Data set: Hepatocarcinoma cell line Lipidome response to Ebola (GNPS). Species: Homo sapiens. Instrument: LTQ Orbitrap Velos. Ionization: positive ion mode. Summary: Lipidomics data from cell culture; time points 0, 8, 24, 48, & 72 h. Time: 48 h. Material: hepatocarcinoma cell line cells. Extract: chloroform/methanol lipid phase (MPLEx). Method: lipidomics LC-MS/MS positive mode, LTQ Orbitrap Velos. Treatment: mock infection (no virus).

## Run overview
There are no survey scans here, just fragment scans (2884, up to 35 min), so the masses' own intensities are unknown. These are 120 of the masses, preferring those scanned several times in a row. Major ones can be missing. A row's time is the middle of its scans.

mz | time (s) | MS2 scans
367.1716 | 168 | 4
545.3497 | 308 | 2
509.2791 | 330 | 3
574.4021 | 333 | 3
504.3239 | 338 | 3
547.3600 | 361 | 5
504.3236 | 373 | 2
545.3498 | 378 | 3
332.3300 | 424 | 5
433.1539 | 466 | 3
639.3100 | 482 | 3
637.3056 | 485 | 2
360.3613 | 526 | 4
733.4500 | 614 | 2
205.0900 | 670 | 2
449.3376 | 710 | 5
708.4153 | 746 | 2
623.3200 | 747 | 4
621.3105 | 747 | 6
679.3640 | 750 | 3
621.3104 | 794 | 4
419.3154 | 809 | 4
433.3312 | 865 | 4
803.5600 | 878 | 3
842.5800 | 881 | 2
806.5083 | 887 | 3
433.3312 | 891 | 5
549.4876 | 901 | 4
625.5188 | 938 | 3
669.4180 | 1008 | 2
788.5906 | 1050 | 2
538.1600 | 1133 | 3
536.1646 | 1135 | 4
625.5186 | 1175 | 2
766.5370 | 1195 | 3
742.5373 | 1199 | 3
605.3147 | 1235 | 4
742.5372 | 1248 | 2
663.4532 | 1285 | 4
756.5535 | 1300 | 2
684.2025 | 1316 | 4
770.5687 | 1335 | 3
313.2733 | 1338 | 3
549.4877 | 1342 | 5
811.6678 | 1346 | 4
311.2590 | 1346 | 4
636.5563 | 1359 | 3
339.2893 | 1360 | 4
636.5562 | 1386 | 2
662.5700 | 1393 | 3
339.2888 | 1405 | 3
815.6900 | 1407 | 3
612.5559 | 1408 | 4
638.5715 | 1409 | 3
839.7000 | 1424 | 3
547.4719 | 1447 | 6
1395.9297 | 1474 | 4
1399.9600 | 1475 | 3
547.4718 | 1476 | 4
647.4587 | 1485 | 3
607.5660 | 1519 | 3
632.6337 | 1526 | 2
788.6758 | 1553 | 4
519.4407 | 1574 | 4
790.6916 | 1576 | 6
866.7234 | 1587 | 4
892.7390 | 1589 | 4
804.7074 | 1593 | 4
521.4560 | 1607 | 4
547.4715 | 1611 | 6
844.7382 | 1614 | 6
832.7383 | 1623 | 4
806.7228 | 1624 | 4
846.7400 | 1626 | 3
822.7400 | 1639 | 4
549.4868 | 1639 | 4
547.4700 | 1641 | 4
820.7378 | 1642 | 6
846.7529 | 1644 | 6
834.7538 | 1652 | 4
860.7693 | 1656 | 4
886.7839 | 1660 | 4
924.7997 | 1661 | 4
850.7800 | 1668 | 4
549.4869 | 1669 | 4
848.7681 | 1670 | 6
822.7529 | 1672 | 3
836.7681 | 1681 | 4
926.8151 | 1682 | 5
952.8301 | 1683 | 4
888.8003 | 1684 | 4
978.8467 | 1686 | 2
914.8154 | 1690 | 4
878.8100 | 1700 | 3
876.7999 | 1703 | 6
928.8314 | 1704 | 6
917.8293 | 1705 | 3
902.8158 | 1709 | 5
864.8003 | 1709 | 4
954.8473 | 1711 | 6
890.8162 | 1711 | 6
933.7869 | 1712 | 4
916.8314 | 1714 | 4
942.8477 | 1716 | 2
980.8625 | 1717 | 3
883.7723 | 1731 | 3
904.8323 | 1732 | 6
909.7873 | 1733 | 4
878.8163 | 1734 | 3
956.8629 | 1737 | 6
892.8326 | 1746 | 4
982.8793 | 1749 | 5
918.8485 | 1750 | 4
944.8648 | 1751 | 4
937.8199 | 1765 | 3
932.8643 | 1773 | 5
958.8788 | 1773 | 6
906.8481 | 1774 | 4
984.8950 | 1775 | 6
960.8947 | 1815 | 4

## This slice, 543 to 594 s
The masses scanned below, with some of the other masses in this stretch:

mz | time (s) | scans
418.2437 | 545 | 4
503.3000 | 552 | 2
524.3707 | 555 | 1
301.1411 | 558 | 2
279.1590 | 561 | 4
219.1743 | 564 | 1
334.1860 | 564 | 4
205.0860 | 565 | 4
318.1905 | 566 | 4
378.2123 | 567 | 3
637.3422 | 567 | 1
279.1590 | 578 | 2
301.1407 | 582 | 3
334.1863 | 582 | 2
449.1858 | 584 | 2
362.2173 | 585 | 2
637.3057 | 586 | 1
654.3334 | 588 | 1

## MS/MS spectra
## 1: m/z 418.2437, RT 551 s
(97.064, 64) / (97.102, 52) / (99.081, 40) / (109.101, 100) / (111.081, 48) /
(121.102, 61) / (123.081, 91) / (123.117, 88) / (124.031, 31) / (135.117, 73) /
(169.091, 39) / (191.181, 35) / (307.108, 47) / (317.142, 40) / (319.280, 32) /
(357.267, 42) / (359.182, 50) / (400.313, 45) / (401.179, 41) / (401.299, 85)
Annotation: Ion formula probably C20H36NO8+. This scan alone may not settle the call. Estimated probability 0.74.
Peak formulas, by exact mass: m/z 135.117 C10H15+ | m/z 123.117 C9H15+ | m/z 123.081 C8H11O+ | m/z 121.102 C9H13+ | m/z 111.081 C7H11O+ | m/z 109.101 C8H13+ | m/z 99.081 C6H11O+ | m/z 97.102 C7H13+ | m/z 97.064 C6H9O+

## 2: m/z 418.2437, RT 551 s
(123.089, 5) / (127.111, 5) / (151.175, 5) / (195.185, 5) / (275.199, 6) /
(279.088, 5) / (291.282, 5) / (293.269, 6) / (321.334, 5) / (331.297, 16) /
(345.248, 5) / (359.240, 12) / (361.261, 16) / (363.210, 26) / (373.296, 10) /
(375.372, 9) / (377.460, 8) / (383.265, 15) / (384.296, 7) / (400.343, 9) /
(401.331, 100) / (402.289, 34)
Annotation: Ion formula probably C20H36NO8+. This scan alone may not settle the call. Much of the strong signal is not assigned to this ion.

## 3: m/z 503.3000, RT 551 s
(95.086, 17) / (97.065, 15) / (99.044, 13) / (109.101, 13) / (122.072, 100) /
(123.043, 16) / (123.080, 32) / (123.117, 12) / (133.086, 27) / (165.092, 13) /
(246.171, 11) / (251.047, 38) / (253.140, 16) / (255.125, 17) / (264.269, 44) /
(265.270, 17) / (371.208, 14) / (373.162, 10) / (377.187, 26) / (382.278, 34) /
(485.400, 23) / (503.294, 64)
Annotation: Low-mass fragments fit 133.086 C6H13O3+, 123.117 C9H15+, 122.072 C6H8N3+, 109.101 C8H13+, 97.065 C6H9O+, 95.086 C7H11+. Often a marker: 133.086 (polyethylene glycol unit); isomers are possible. Formula: undetermined. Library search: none.

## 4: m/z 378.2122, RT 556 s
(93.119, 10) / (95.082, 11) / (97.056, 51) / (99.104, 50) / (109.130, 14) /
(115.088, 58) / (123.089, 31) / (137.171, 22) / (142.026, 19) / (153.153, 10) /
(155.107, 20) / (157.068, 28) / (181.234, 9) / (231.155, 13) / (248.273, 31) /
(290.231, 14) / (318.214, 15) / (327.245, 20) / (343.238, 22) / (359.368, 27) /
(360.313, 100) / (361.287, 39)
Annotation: Low-mass fragments fit 155.107 C9H15O2+. Formula: undetermined. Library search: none.

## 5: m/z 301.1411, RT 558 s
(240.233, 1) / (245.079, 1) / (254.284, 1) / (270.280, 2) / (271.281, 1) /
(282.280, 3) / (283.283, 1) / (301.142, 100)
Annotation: Ion formula probably C16H22NaO4+. This scan alone may not settle the call.

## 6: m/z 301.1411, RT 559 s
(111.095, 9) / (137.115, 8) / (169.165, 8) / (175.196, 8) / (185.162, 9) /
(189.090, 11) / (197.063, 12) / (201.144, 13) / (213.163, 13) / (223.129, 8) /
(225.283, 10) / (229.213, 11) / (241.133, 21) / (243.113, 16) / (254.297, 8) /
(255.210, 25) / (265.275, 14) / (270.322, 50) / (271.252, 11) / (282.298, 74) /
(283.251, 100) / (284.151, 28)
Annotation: Ion formula probably C16H22NaO4+. Much of the strong signal is not assigned to this ion.

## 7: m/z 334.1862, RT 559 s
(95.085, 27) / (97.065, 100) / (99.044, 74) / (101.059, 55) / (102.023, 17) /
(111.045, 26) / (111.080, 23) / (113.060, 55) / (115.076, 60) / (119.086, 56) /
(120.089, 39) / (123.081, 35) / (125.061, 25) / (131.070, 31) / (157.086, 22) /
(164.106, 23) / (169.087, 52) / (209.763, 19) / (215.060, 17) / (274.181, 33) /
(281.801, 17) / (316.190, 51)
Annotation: Likely formula C15H24O7 ([M+NH4]+, ion C15H28NO7+). This scan alone may not settle the call. Estimated probability 0.72.
Peak formulas, by exact mass: m/z 169.087 C9H13O3+ | m/z 157.086 C8H13O3+ | m/z 131.070 C6H11O3+ | m/z 125.061 C7H9O2+ | m/z 123.081 C8H11O+ | m/z 119.086 C9H11+ | m/z 115.076 C6H11O2+ | m/z 113.060 C6H9O2+ | m/z 111.080 C7H11O+ | m/z 111.045 C6H7O2+ | m/z 101.059 C5H9O2+ | m/z 99.044 C5H7O2+ | m/z 97.065 C6H9O+ | m/z 95.085 C7H11+

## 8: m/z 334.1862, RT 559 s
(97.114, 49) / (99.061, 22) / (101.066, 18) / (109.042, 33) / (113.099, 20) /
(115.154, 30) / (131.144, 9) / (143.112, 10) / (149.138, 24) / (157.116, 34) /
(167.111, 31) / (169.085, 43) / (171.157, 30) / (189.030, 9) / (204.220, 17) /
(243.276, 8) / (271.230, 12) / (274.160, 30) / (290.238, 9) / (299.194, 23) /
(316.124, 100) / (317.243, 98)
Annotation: Ion formula probably C15H28NO7+. This scan alone may not settle the call. Much of the strong signal is not assigned to this ion.

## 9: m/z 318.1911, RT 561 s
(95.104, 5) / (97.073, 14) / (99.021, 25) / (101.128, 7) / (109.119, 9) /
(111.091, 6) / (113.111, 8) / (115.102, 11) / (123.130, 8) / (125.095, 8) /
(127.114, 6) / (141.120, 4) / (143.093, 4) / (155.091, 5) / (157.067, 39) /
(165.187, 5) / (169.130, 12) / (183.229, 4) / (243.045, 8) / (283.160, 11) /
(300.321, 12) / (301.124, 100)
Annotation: The ion is C15H28NO6+. This scan alone may not settle the call. Much of the strong signal is not assigned to this ion.

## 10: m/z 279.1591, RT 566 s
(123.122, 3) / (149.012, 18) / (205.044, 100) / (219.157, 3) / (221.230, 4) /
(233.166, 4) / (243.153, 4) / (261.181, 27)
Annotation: The ion is C16H23O4+. This scan alone may not settle the call. Much of the strong signal is not assigned to this ion.

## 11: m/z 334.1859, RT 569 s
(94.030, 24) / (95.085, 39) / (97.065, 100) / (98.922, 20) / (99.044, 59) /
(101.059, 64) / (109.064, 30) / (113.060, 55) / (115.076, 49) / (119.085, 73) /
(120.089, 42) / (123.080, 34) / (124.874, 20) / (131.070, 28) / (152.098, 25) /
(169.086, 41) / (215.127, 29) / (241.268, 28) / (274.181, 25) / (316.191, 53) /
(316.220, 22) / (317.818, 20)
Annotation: Ion formula probably C15H28NO7+. This spectrum alone may not be enough to confirm it. Estimated probability 0.81.
Peak formulas, by exact mass: m/z 169.086 C9H13O3+ | m/z 131.070 C6H11O3+ | m/z 123.080 C8H11O+ | m/z 119.085 C9H11+ | m/z 115.076 C6H11O2+ | m/z 113.060 C6H9O2+ | m/z 109.064 C7H9O+ | m/z 101.059 C5H9O2+ | m/z 99.044 C5H7O2+ | m/z 97.065 C6H9O+ | m/z 95.085 C7H11+

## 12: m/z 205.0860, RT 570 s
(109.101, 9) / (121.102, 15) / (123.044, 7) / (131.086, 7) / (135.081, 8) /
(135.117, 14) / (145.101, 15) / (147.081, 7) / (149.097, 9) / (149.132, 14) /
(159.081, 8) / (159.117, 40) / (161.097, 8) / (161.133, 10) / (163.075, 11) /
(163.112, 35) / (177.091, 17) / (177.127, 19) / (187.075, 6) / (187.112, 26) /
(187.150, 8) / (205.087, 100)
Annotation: Ion formula probably C12H13O3+. This scan alone may not settle the call.

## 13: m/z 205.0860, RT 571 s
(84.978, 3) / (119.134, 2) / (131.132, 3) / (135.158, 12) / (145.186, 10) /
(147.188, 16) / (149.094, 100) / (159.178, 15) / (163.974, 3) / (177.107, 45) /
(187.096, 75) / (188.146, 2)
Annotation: Ion formula probably C12H13O3+. This scan alone may not settle the call. Much of the strong signal is not assigned to this ion.

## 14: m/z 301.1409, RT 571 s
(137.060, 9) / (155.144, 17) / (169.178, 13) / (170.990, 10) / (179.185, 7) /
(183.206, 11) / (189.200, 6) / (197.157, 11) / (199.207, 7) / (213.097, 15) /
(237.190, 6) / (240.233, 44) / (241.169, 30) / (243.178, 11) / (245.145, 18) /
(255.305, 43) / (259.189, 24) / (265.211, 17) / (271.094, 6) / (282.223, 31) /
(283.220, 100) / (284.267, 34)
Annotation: Ion formula probably C16H22NaO4+. This scan alone may not settle the call. Much of the strong signal is not assigned to this ion.

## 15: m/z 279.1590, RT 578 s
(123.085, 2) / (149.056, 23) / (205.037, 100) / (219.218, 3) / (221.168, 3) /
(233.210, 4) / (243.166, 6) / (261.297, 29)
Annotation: The ion is C16H23O4+. This scan alone may not settle the call. Much of the strong signal is not assigned to this ion.

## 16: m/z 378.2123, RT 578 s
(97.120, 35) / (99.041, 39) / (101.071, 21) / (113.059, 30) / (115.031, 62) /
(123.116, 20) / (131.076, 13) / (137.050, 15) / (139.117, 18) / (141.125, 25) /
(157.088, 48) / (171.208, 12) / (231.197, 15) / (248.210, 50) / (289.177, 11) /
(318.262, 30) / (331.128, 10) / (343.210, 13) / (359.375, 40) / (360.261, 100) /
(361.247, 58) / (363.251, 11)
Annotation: Low-mass fragments fit 123.116 C9H15+, 101.071 C4H9N2O+. Formula: undetermined. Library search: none.

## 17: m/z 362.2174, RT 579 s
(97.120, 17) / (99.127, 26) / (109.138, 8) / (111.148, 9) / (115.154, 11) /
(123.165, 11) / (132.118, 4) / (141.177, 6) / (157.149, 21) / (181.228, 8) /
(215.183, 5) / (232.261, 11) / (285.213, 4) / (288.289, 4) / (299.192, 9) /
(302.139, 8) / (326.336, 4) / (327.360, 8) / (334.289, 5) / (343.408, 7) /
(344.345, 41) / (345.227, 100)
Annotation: Ion formula probably C17H32NO7+. This scan alone may not settle the call. Much of the strong signal is not assigned to this ion.

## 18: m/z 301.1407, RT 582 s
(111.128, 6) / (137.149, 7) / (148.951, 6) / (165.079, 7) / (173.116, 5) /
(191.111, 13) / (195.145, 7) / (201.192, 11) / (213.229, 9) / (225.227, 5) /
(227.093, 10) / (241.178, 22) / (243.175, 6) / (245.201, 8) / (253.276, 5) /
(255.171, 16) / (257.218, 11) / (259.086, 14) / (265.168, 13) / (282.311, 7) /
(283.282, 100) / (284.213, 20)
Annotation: The ion is C16H22NaO4+. Another ion of the same compound would help confirm this. Much of the strong signal is not assigned to this ion.

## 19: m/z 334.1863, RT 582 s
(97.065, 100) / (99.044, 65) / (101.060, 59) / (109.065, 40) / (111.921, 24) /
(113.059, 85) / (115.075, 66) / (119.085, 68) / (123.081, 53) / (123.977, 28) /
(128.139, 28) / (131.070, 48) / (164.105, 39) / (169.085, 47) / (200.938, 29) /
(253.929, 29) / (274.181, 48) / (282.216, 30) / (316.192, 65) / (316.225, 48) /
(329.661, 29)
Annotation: Ion formula probably C15H28NO7+. This spectrum alone may not be enough to confirm it. Estimated probability 0.80.
Peak formulas, by exact mass: m/z 131.070 C6H11O3+ | m/z 123.081 C8H11O+ | m/z 119.085 C9H11+ | m/z 115.075 C6H11O2+ | m/z 113.059 C6H9O2+ | m/z 109.065 C7H9O+ | m/z 101.060 C5H9O2+ | m/z 99.044 C5H7O2+ | m/z 97.065 C6H9O+

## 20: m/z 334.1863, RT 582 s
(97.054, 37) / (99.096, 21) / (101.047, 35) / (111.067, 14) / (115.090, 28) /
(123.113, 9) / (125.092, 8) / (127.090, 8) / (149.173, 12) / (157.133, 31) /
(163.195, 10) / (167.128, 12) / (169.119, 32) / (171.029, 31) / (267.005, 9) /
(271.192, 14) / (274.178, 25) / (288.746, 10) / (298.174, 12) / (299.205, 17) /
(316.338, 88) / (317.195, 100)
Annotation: Low-mass fragments fit 111.067 C4H7N4+. Formula: undetermined. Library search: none.

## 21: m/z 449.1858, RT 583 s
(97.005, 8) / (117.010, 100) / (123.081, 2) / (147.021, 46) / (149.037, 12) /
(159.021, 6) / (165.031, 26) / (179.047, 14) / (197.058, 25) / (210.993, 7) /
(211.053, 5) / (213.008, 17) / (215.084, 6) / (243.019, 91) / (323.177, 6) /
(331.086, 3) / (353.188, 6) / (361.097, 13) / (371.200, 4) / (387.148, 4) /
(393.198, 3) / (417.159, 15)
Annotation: Ion formula probably C20H35O7P2+. Estimated probability 0.58.
Peak formulas, by exact mass: m/z 417.159 C19H31O6P2+ (loss of CH4O) | m/z 387.148 C18H29O5P2+ (loss of C2H6O2) | m/z 361.097 C15H23O6P2+ (loss of C5H12O) | m/z 353.188 C19H30O4P+ (loss of CH5O3P) | m/z 323.177 C18H28O3P+ | m/z 243.019 C6H13O6P2+ | m/z 215.084 C10H16O3P+ | m/z 213.008 C5H11O5P2+ | m/z 211.053 C10H12O3P+ | m/z 210.993 C5H9O5P2+ | m/z 179.047 C6H12O4P+ | m/z 165.031 C5H10O4P+ | m/z 159.021 C6H8O3P+ | m/z 149.037 C5H10O3P+ | m/z 147.021 C5H8O3P+ | m/z 97.005 CH6O3P+

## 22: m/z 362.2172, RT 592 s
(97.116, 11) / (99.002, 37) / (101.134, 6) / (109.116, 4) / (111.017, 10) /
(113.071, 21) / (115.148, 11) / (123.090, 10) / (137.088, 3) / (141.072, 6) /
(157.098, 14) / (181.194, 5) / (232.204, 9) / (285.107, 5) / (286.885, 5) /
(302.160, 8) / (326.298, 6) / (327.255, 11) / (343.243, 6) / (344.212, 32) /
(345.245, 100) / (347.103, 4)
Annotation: The ion is C17H32NO7+. This scan alone may not settle the call. Much of the strong signal is not assigned to this ion.

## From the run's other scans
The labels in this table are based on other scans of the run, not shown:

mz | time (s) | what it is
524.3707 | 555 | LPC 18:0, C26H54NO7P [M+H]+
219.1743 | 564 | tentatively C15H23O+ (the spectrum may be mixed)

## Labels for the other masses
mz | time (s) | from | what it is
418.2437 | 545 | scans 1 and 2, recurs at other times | tentatively C20H36NO8+ (perhaps background, or a peak's tail)
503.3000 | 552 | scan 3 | unknown
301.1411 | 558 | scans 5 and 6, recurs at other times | tentatively C16H22NaO4+ (perhaps background, or a peak's tail)
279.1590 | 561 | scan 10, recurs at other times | probably C16H23O4+ (the spectrum may be mixed) (perhaps background, or a peak's tail)
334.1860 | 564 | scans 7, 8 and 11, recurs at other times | probably C15H24O7 [M+NH4]+ (perhaps background, or a peak's tail)
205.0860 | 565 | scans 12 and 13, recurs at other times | tentatively C12H13O3+ (perhaps background, or a peak's tail)
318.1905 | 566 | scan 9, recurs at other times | probably C15H28NO6+ (the spectrum may be mixed) (perhaps background, or a peak's tail)
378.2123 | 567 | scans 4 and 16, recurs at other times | unknown (perhaps background, or a peak's tail)
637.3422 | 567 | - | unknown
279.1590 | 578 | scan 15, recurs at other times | probably C16H23O4+ (the spectrum may be mixed) (perhaps background, or a peak's tail)
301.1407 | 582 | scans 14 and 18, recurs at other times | tentatively C16H22NaO4+ (the spectrum may be mixed) (perhaps background, or a peak's tail)
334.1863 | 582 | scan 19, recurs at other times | tentatively C15H28NO7+ (perhaps background, or a peak's tail)
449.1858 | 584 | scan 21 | tentatively C20H35O7P2+
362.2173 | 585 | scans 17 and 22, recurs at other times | tentatively C17H32NO7+ (the spectrum may be mixed) (perhaps background, or a peak's tail)
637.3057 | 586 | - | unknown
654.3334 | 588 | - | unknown